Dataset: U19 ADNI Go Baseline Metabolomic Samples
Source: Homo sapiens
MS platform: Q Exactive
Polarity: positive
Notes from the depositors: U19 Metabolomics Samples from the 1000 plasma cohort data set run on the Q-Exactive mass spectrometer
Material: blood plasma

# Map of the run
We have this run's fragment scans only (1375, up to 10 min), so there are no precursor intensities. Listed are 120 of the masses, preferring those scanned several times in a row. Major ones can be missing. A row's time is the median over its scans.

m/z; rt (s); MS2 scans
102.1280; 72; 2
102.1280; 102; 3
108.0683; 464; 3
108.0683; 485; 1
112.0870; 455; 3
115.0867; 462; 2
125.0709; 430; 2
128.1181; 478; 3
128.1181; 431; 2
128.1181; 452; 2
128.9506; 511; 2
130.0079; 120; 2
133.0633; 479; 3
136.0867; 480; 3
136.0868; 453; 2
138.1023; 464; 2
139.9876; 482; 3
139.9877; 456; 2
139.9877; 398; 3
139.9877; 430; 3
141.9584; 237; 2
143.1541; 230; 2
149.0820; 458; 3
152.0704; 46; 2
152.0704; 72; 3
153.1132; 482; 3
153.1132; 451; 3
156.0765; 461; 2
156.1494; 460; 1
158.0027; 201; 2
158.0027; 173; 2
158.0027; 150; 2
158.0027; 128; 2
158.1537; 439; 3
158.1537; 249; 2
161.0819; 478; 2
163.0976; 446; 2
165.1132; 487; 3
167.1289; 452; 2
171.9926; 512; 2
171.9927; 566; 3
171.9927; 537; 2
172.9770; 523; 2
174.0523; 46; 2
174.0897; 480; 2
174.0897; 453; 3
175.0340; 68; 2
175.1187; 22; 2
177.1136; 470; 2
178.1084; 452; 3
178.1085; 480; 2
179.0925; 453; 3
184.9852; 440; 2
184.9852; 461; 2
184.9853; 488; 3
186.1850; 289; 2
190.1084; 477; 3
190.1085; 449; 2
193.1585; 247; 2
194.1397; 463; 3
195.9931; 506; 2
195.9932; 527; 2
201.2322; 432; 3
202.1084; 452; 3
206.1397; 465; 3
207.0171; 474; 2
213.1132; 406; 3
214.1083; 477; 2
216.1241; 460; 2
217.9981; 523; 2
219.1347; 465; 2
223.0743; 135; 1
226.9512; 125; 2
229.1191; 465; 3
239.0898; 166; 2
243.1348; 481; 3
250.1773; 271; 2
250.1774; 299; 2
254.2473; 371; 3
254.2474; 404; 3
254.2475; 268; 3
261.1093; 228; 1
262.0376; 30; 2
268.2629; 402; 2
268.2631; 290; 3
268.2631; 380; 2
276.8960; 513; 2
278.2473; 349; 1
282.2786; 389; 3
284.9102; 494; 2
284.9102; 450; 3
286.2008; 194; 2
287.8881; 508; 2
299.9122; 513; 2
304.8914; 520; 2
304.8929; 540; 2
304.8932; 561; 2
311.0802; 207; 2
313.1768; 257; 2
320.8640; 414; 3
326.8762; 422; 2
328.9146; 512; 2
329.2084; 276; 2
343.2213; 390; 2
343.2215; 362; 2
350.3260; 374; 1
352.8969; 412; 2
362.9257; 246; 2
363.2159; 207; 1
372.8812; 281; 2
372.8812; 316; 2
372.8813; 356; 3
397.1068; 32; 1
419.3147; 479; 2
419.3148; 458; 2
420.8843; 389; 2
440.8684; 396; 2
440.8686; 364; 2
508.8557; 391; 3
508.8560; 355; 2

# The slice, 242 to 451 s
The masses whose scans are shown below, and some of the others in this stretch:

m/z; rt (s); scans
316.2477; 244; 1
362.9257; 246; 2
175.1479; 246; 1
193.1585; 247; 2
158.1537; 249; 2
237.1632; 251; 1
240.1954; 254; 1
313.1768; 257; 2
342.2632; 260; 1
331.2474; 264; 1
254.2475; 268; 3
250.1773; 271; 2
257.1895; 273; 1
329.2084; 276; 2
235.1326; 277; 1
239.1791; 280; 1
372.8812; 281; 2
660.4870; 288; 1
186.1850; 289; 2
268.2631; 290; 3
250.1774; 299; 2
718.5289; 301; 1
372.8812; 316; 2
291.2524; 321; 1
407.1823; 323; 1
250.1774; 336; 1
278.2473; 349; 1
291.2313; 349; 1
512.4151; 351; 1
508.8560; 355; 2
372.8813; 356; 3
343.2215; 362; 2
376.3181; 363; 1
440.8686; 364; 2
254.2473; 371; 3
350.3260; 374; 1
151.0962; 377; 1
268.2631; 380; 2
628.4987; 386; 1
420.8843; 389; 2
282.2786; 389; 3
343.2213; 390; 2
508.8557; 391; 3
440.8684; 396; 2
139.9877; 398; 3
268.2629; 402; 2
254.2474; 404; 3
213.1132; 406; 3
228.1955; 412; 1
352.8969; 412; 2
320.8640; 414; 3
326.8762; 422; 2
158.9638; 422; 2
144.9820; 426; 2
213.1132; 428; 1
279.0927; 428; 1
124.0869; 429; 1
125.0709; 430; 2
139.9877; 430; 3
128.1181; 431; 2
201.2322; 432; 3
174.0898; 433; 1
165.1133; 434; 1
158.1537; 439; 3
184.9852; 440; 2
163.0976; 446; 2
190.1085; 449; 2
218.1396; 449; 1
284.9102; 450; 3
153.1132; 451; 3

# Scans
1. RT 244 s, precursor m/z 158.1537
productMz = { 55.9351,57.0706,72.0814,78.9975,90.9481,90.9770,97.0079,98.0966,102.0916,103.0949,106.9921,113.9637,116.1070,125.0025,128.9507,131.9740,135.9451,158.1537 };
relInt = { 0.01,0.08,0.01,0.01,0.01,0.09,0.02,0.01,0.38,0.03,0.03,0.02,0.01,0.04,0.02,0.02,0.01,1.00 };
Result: Ion formula C9H20NO+; adduct and structure open.
Fragment ions: 158.1537 C9H20NO+ precursor | 102.0916 C5H12NO+ (C4H8 lost) | 57.0706 C4H9+ (C5H11NO lost)

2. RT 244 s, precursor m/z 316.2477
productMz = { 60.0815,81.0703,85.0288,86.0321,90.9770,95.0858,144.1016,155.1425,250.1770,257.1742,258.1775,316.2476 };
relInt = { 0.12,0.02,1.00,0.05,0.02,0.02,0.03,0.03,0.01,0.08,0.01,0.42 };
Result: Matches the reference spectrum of CAR 10:0: C17H33NO4, ion [M+H]+. Class: acylcarnitine.
Fragment ions: 316.2476 C17H34NO4+ precursor | 257.1742 C14H25O4+ (C3H9N lost) | 155.1425 C10H19O+ (C7H15NO3 lost) | 144.1016 C7H14NO2+ (C10H20O2 lost) | 95.0858 C7H11+ | 85.0288 C4H5O2+ | 81.0703 C6H9+ | 60.0815 C3H10N+

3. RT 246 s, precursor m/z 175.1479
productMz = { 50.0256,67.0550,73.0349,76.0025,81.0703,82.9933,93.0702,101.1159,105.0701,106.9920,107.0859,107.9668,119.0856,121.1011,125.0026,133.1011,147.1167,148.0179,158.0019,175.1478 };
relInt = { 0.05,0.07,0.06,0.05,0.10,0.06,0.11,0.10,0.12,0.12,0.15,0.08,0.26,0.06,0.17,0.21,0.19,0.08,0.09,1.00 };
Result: Ion formula C13H19+; adduct and structure open.
Fragment ions: 175.1478 C13H19+ precursor | 147.1167 C11H15+ (C2H4 lost) | 133.1011 C10H13+ (C3H6 lost) | 121.1011 C9H13+ (C4H6 lost) | 119.0856 C9H11+ (C4H8 lost) | 107.0859 C8H11+ (C5H8 lost) | 105.0701 C8H9+ (C5H10 lost) | 93.0702 C7H9+ (C6H10 lost) | 81.0703 C6H9+ (C7H10 lost) | 67.0550 C5H7+ (C8H12 lost)

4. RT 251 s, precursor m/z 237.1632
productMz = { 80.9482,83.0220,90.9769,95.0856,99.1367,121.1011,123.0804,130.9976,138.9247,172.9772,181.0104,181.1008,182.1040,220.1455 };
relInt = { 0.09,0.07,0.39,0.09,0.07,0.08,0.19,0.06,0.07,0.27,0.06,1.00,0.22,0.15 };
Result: Precursor loses C4H8 to 181.1008. Small ions: 121.1011 C9H13+, 95.0856 C7H11+. Formula: undetermined. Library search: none.

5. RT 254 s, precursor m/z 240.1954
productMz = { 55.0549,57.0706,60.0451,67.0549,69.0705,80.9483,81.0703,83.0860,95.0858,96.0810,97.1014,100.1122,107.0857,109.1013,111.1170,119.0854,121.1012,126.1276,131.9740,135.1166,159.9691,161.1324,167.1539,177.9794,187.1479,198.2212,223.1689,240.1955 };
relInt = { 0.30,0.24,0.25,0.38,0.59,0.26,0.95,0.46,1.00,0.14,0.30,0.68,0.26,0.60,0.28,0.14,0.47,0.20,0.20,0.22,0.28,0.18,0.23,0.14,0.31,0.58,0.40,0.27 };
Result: Ion formula C14H26NO2+; adduct and structure open.
Fragment ions: 240.1955 C14H26NO2+ precursor | 223.1689 C14H23O2+ (NH3 lost) | 187.1479 C14H19+ (2 H2O + NH3 lost) | 161.1324 C12H17+ | 135.1166 C10H15+ (C4H11NO2 lost) | 121.1012 C9H13+ (C5H13NO2 lost) | 119.0854 C9H11+ | 111.1170 C8H15+ (C6H11NO2 lost) | 109.1013 C8H13+ (C6H13NO2 lost) | 107.0857 C8H11+ (C6H15NO2 lost) | 97.1014 C7H13+ (C7H13NO2 lost) | 95.0858 C7H11+ (C7H15NO2 lost) | 83.0860 C6H11+ (C8H15NO2 lost) | 81.0703 C6H9+ (C8H17NO2 lost) | 69.0705 C5H9+ (C9H17NO2 lost) | 67.0549 C5H7+ (C9H19NO2 lost) | 57.0706 C4H9+ (C10H17NO2 lost) | 55.0549 C4H7+ (C10H19NO2 lost)

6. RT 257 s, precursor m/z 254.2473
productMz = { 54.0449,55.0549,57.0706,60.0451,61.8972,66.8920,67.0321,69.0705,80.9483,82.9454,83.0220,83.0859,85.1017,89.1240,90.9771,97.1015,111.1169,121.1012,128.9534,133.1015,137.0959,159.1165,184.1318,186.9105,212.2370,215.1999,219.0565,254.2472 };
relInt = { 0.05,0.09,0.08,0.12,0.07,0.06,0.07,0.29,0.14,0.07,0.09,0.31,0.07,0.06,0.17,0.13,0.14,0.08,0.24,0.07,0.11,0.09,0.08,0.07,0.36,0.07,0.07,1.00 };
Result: Ion formula C16H32NO+; adduct and structure open.
Structure candidates, most likely first: N-[(Z)-tetradec-9-enyl]acetamide, CCCCC=CCCCCCCCCNC(C)=O as [M+H]+ 0.12 | N-(3-hydroxytetradecan-2-yl)acetamide, CCCCCCCCCCCC(O)C(C)NC(C)=O as [M+H-H2O]+ 0.07 | none of these 0.81
Fragment ions: 254.2472 C16H32NO+ precursor | 212.2370 C14H30N+ (C2H2O lost) | 137.0959 C9H13O+ | 133.1015 C10H13+ | 121.1012 C9H13+ | 111.1169 C8H15+ (C8H17NO lost) | 97.1015 C7H13+ (C9H19NO lost) | 85.1017 C6H13+ (C10H19NO lost) | 83.0859 C6H11+ (C10H21NO lost) | 69.0705 C5H9+ (C11H23NO lost) | 60.0451 C2H6NO+ (C14H26 lost) | 57.0706 C4H9+ (C12H23NO lost) | 55.0549 C4H7+ (C12H25NO lost)

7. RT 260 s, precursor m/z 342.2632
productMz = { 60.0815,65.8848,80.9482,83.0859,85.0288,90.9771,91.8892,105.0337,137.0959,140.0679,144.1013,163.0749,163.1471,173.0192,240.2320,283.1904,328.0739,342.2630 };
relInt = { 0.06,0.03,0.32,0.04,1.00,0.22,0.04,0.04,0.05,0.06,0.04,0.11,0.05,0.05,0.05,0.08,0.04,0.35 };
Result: Lipid: CAR 12:1 (C19H35NO4, [M+H]+).
Fragment ions: 342.2630 C19H36NO4+ precursor | 283.1904 C16H27O4+ (C3H9N lost) | 240.2320 C15H30NO+ (C4H6O3 lost) | 163.1471 C12H19+ (C7H17NO4 lost) | 163.0749 C10H11O2+ | 144.1013 C7H14NO2+ (C12H22O2 lost) | 137.0959 C9H13O+ | 105.0337 C7H5O+ | 85.0288 C4H5O2+ | 60.0815 C3H10N+

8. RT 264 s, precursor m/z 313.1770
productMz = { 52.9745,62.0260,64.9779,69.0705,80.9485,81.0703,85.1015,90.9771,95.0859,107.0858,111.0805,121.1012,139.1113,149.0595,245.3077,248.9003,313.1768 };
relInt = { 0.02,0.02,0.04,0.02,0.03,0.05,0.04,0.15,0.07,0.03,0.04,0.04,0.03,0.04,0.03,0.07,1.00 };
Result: Small ions: 139.1113 C9H15O+, 121.1012 C9H13+, 111.0805 C7H11O+, 107.0858 C8H11+, 95.0859 C7H11+, 85.1015 C6H13+, 81.0703 C6H9+. Formula: undetermined. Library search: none.

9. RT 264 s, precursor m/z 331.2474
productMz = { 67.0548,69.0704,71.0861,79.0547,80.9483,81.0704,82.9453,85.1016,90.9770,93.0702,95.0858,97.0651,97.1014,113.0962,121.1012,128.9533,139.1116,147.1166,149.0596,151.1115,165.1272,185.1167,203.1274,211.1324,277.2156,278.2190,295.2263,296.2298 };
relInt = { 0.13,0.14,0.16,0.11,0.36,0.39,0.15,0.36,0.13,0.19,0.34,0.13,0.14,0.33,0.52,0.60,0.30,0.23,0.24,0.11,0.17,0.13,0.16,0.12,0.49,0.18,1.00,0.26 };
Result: Ion C18H35O5+, likely [M+H]+ of C18H34O5; structure open.
Fragment ions: 295.2263 C18H31O3+ (2 H2O lost) | 277.2156 C18H29O2+ (3 H2O lost) | 203.1274 C10H19O4+ (C8H16O lost) | 185.1167 C10H17O3+ (C8H18O2 lost) | 165.1272 C11H17O+ | 151.1115 C10H15O+ | 149.0596 C9H9O2+ | 147.1166 C11H15+ | 139.1116 C9H15O+ (C9H20O4 lost) | 121.1012 C9H13+ | 113.0962 C7H13O+ | 97.1014 C7H13+ | 97.0651 C6H9O+ | 95.0858 C7H11+ | 93.0702 C7H9+ | 85.1016 C6H13+ | 81.0704 C6H9+ | 79.0547 C6H7+ | 71.0861 C5H11+ | 69.0704 C5H9+ | 67.0548 C5H7+

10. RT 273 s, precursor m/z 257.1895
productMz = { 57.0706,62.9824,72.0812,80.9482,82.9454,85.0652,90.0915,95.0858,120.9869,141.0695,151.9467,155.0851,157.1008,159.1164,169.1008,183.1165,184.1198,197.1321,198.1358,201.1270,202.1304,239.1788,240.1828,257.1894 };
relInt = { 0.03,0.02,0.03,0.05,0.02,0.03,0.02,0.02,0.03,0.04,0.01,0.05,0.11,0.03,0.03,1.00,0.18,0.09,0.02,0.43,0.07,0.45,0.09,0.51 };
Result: Ion formula C18H25O+; adduct and structure open.
Fragment ions: 257.1894 C18H25O+ precursor | 239.1788 C18H23+ (H2O lost) | 201.1270 C14H17O+ (C4H8 lost) | 197.1321 C15H17+ (C3H8O lost) | 183.1165 C14H15+ (C4H10O lost) | 157.1008 C12H13+ (C6H12O lost) | 155.0851 C12H11+ (C6H14O lost)

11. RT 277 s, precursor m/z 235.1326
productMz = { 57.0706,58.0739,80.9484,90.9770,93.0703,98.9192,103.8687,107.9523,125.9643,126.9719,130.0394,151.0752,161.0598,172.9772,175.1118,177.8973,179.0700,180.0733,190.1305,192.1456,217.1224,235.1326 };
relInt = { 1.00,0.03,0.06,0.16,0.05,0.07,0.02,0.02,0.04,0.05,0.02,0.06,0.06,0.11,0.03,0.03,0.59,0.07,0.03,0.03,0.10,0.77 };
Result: Ion C14H19O3+, likely [M+H]+ of C14H18O3; structure open.
Structure candidates for C14H18O3 [M+H]+, most likely first: 7-tert-butyl-5,8-dihydroxy-3,4-dihydro-2H-naphthalen-1-one, CC(C)(C)c1cc(O)c2c(c1O)C(=O)CCC2 0.09 | 1-(3-acetyl-5-tert-butyl-2-hydroxyphenyl)ethanone, CC(=O)c1cc(C(C)(C)C)cc(C(C)=O)c1O 0.04 | CC(C)(C)c1cc(C(=O)O)c(O)c2c1CCC2 0.04 | none of these 0.83
Fragment ions: 235.1326 C14H19O3+ precursor | 217.1224 C14H17O2+ (H2O lost) | 179.0700 C10H11O3+ (C4H8 lost) | 161.0598 C10H9O2+ (C4H10O lost) | 151.0752 C9H11O2+ (C5H8O lost) | 93.0703 C7H9+ (C7H10O3 lost) | 57.0706 C4H9+ (C10H10O3 lost)

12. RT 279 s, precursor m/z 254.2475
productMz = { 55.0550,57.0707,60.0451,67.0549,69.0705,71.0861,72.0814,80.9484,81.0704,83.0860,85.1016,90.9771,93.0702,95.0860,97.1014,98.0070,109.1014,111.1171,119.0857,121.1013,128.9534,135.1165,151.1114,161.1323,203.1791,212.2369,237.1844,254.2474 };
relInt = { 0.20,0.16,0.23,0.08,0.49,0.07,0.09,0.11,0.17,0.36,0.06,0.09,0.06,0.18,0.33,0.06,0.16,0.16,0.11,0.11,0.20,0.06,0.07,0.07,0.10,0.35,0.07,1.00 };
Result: Ion formula C16H32NO+; adduct and structure open.
Structure candidates, most likely first: N-[(Z)-tetradec-9-enyl]acetamide, CCCCC=CCCCCCCCCNC(C)=O as [M+H]+ 0.12 | N-(3-hydroxytetradecan-2-yl)acetamide, CCCCCCCCCCCC(O)C(C)NC(C)=O as [M+H-H2O]+ 0.07 | none of these 0.81
Fragment ions: 254.2474 C16H32NO+ precursor | 212.2369 C14H30N+ (C2H2O lost) | 135.1165 C10H15+ | 121.1013 C9H13+ | 119.0857 C9H11+ | 111.1171 C8H15+ (C8H17NO lost) | 109.1014 C8H13+ (C8H19NO lost) | 97.1014 C7H13+ (C9H19NO lost) | 95.0860 C7H11+ (C9H21NO lost) | 93.0702 C7H9+ | 85.1016 C6H13+ (C10H19NO lost) | 83.0860 C6H11+ (C10H21NO lost) | 81.0704 C6H9+ (C10H23NO lost) | 72.0814 C4H10N+ (C12H22O lost) | 71.0861 C5H11+ (C11H21NO lost) | 69.0705 C5H9+ (C11H23NO lost) | 67.0549 C5H7+ (C11H25NO lost) | 60.0451 C2H6NO+ (C14H26 lost) | 57.0707 C4H9+ (C12H23NO lost) | 55.0550 C4H7+ (C12H25NO lost)

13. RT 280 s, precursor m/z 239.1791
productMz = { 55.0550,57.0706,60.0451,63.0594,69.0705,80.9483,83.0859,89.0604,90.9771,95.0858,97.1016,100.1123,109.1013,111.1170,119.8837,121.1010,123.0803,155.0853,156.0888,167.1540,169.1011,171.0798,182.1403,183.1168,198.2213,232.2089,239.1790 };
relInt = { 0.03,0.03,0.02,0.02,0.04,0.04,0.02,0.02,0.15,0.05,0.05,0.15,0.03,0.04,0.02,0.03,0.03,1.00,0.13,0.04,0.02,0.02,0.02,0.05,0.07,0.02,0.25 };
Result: Best ion formula, uncertain: C18H23+. This spectrum alone may not be enough to confirm it.
Structure candidates for C18H24O [M+H-H2O]+, most likely first: CC12CCCC1c1ccc3c(c1CC2)CCC(O)C3 0.05 | CC12CCc3c(ccc4c3CCCC4)C1CCC2O 0.05 | none of these 0.90
Fragment ions: 239.1790 C18H23+ precursor | 183.1168 C14H15+ (C4H8 lost) | 155.0853 C12H11+ (C6H12 lost) | 111.1170 C8H15+ (C10H8 lost) | 97.1016 C7H13+ (C11H10 lost) | 95.0858 C7H11+ (C11H12 lost) | 69.0705 C5H9+ (C13H14 lost)

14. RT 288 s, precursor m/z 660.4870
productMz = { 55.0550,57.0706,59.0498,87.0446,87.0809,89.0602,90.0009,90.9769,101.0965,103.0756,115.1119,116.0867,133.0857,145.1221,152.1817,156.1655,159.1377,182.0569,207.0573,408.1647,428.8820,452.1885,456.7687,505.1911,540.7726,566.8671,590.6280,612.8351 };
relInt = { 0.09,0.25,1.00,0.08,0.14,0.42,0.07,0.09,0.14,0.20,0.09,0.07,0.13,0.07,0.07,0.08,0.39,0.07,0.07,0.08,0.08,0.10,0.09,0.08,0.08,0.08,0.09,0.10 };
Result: Ion C32H70NO12+, likely [M+NH4]+ of C32H66O12; structure open. Likely class: Organooxygen compounds. This scan alone may not settle the call.
Fragment ions: 159.1377 C9H19O2+ | 145.1221 C8H17O2+ | 133.0857 C6H13O3+ | 115.1119 C7H15O+ | 103.0756 C5H11O2+ | 101.0965 C6H13O+ | 89.0602 C4H9O2+ | 87.0809 C5H11O+ | 87.0446 C4H7O2+ | 59.0498 C3H7O+ | 57.0706 C4H9+ | 55.0550 C4H7+

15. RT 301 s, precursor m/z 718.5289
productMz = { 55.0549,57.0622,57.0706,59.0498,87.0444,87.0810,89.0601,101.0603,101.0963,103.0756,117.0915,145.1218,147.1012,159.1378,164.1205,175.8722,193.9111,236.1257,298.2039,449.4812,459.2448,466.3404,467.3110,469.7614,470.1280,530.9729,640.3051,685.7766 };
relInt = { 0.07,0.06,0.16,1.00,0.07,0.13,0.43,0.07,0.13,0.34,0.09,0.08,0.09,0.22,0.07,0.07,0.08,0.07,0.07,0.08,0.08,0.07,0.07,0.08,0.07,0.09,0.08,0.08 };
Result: Ion C35H76NO13+, likely [M+NH4]+ of C35H72O13; structure open. Likely class: Organooxygen compounds.
Fragment ions: 159.1378 C9H19O2+ | 147.1012 C7H15O3+ | 145.1218 C8H17O2+ | 117.0915 C6H13O2+ | 103.0756 C5H11O2+ | 101.0963 C6H13O+ | 101.0603 C5H9O2+ | 89.0601 C4H9O2+ | 87.0810 C5H11O+ | 87.0444 C4H7O2+ | 59.0498 C3H7O+ | 57.0706 C4H9+ | 55.0549 C4H7+

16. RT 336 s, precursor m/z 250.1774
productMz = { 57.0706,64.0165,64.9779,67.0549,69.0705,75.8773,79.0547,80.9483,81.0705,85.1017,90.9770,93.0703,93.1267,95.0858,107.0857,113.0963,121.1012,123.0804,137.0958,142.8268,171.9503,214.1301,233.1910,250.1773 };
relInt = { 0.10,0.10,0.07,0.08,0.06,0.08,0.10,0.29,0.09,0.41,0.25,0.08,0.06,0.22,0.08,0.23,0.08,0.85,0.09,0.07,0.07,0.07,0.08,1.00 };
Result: Ion formula C13H25NNaO2+; adduct and structure open. This ion alone may not settle the call.
Fragment ions: 250.1773 C13H25NNaO2+ precursor | 137.0958 C9H13O+ | 123.0804 C8H11O+ | 121.1012 C9H13+ | 113.0963 C7H13O+ (C6H12NNaO lost) | 107.0857 C8H11+ | 95.0858 C7H11+ (C6H14NNaO2 lost) | 93.0703 C7H9+ | 85.1017 C6H13+ (C7H12NNaO2 lost) | 81.0705 C6H9+ (C7H16NNaO2 lost) | 79.0547 C6H7+ | 69.0705 C5H9+ (C8H16NNaO2 lost) | 67.0549 C5H7+ (C8H18NNaO2 lost) | 64.0165 C2H3NNa+ (C11H22O2 lost) | 57.0706 C4H9+ (C9H16NNaO2 lost)

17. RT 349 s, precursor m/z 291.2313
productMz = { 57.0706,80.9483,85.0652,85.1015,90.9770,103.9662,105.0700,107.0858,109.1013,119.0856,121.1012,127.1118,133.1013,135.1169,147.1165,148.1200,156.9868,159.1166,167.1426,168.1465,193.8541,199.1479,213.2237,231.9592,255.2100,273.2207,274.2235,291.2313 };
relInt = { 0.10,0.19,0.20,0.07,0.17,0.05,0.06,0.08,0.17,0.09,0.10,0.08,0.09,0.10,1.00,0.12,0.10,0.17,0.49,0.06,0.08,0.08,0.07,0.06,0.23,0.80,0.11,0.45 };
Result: Ion C19H31O2+, likely [M+H]+ of C19H30O2; structure open.
Structure candidates for C19H30O2 [M+H]+, most likely first: androst-5-en-3beta,17beta-diol, CC12CCC(O)CC1=CCC1C2CCC2(C)C(O)CCC12 0.44 | none of these 0.56
Fragment ions: 291.2313 C19H31O2+ precursor | 273.2207 C19H29O+ (H2O lost) | 255.2100 C19H27+ (2 H2O lost) | 167.1426 C11H19O+ (C8H12O lost) | 159.1166 C12H15+ (C7H16O2 lost) | 147.1165 C11H15+ (C8H16O2 lost) | 135.1169 C10H15+ (C9H16O2 lost) | 133.1013 C10H13+ (C9H18O2 lost) | 127.1118 C8H15O+ (C11H16O lost) | 121.1012 C9H13+ (C10H18O2 lost) | 119.0856 C9H11+ (C10H20O2 lost) | 109.1013 C8H13+ (C11H18O2 lost) | 107.0858 C8H11+ (C11H20O2 lost) | 105.0700 C8H9+ (C11H22O2 lost) | 85.1015 C6H13+ | 85.0652 C5H9O+ | 57.0706 C4H9+

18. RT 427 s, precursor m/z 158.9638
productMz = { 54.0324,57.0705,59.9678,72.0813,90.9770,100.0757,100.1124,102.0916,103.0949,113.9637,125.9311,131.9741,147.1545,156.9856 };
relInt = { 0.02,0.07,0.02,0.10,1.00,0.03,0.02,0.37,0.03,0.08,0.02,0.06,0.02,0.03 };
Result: Likely salt cluster ion.

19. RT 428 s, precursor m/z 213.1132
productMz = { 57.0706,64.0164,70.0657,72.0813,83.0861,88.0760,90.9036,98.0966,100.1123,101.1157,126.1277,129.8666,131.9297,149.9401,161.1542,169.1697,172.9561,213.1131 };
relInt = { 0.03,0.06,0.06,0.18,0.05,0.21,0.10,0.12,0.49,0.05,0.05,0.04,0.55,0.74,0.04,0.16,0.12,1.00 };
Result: Likely inorganic or metal-containing ion. This scan alone may not settle the call.

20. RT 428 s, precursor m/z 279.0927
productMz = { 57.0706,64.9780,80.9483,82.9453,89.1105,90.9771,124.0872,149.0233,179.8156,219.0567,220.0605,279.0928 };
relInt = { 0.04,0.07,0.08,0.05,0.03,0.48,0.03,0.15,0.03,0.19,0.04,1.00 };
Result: Ion formula C18H16OP+; adduct and structure open. This scan alone may not settle the call.

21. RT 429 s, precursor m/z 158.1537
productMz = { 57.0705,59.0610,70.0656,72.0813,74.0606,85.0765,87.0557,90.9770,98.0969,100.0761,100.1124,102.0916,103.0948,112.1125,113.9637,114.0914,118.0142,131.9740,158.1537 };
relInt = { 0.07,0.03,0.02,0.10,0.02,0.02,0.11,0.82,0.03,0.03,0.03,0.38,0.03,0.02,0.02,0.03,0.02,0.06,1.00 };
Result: Ion C9H20NO+, likely [M+H]+ of C9H19NO; structure open.

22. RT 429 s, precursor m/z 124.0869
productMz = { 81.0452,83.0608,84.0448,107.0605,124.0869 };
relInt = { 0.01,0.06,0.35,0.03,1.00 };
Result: Best ion formula, uncertain: C6H10N3+.

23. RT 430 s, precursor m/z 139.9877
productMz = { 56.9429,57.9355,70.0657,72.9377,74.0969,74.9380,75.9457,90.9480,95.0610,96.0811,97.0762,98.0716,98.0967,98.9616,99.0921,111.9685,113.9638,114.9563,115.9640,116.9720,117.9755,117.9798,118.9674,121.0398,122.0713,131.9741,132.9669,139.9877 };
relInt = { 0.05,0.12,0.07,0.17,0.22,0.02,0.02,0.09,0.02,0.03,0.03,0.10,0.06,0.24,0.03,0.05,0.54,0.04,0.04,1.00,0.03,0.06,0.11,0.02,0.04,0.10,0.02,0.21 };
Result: Likely inorganic or metal-containing ion.

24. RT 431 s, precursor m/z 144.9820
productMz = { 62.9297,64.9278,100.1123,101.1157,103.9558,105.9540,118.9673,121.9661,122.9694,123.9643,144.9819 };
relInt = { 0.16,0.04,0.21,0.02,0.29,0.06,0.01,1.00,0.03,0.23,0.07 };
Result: Likely inorganic or metal-containing ion.

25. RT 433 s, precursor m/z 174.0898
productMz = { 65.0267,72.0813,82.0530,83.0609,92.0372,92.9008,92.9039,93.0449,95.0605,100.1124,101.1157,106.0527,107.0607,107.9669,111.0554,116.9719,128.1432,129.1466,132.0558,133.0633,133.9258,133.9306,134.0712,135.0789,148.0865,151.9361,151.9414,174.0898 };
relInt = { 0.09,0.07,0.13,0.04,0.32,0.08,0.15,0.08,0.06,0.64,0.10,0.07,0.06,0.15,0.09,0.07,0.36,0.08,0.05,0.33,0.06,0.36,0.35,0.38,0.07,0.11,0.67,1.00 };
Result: Small ions: 134.0712 C7H8N3+, 132.0558 C7H6N3+, 107.0607 C6H7N2+. Formula: undetermined. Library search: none.

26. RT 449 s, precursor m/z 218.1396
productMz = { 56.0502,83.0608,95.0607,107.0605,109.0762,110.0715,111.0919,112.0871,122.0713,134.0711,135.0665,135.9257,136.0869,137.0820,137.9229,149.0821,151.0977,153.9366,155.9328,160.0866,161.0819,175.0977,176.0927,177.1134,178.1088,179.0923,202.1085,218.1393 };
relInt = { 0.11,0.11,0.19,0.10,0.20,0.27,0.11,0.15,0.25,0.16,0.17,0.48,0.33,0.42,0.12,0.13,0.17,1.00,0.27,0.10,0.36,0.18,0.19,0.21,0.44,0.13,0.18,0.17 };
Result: Best ion formula, uncertain: C11H16N5+. This ion alone may not settle the call.
Fragment ions: 218.1393 C11H16N5+ precursor | 202.1085 C10H12N5+ (CH4 lost) | 178.1088 C8H12N5+ (C3H4 lost) | 176.0927 C8H10N5+ (C3H6 lost) | 175.0977 C9H11N4+ (C2H5N lost) | 161.0819 C8H9N4+ (C3H7N lost) | 160.0866 C9H10N3+ (C2H6N2 lost) | 151.0977 C7H11N4+ (C4H5N lost) | 149.0821 C7H9N4+ (C4H7N lost) | 137.0820 C6H9N4+ (C5H7N lost) | 136.0869 C7H10N3+ (C4H6N2 lost) | 135.0665 C6H7N4+ (C5H9N lost) | 134.0711 C7H8N3+ (C4H8N2 lost) | 122.0713 C6H8N3+ (C5H8N2 lost) | 112.0871 C5H10N3+ (C6H6N2 lost) | 111.0919 C6H11N2+ (C5H5N3 lost) | 110.0715 C5H8N3+ (C6H8N2 lost) | 109.0762 C6H9N2+ (C5H7N3 lost) | 107.0605 C6H7N2+ (C5H9N3 lost) | 95.0607 C5H7N2+ (C6H9N3 lost) | 83.0608 C4H7N2+ (C7H9N3 lost) | 56.0502 C3H6N+ (C8H10N4 lost)

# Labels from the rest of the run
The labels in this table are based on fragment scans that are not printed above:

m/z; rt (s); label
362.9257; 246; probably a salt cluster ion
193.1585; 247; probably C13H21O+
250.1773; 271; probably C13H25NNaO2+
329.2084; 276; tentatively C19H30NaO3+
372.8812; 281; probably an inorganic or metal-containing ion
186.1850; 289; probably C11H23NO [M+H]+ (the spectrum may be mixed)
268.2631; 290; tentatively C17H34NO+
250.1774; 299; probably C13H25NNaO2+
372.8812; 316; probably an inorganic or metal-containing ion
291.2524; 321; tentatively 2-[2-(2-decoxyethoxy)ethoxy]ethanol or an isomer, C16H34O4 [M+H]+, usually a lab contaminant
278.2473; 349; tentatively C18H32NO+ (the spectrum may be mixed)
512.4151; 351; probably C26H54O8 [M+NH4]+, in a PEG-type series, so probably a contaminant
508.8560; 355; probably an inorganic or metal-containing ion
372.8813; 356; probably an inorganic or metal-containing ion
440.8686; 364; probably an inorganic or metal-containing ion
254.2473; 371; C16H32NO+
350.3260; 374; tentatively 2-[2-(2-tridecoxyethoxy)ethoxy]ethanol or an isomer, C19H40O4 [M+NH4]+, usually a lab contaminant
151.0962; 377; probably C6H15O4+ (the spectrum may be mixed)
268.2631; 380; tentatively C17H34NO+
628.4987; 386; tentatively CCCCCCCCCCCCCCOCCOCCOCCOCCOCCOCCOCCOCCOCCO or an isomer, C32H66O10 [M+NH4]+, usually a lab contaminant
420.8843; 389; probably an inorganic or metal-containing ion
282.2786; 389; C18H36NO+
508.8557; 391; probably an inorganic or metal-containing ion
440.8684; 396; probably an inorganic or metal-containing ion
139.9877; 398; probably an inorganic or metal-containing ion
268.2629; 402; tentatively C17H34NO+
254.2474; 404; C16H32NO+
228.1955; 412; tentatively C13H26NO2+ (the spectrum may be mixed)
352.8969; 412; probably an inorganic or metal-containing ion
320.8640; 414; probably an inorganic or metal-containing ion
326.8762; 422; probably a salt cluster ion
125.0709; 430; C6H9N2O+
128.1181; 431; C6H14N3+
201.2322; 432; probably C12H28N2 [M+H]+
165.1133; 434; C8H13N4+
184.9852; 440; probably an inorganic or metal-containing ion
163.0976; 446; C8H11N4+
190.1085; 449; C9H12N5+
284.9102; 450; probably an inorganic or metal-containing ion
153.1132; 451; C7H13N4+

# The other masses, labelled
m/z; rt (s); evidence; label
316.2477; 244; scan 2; putatively CAR 10:0, C17H33NO4 [M+H]+
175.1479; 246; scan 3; C13H19+
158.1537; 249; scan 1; C9H20NO+
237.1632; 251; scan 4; unknown
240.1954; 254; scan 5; C14H26NO2+
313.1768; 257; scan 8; unknown
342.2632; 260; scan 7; CAR 12:1, C19H35NO4 [M+H]+
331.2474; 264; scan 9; probably C18H34O5 [M+H]+
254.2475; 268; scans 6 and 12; C16H32NO+
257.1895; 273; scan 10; C18H25O+
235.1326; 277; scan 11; probably C14H18O3 [M+H]+
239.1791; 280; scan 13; tentatively C18H23+
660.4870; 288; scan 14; probably C32H66O12 [M+NH4]+
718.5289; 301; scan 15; probably C35H72O13 [M+NH4]+
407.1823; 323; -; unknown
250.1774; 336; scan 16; probably C13H25NNaO2+
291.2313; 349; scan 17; probably C19H30O2 [M+H]+
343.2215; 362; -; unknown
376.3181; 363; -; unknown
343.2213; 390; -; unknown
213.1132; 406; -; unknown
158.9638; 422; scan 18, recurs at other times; probably a salt cluster ion (perhaps background, or a peak's tail)
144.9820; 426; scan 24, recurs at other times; probably an inorganic or metal-containing ion (perhaps background, or a peak's tail)
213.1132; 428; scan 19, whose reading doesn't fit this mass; unknown
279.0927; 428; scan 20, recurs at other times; probably C18H16OP+ (perhaps background, or a peak's tail)
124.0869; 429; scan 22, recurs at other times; tentatively C6H10N3+ (perhaps background, or a peak's tail)
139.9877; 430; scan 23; probably an inorganic or metal-containing ion
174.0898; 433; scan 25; unknown
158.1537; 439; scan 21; probably C9H19NO [M+H]+
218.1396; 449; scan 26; tentatively C11H16N5+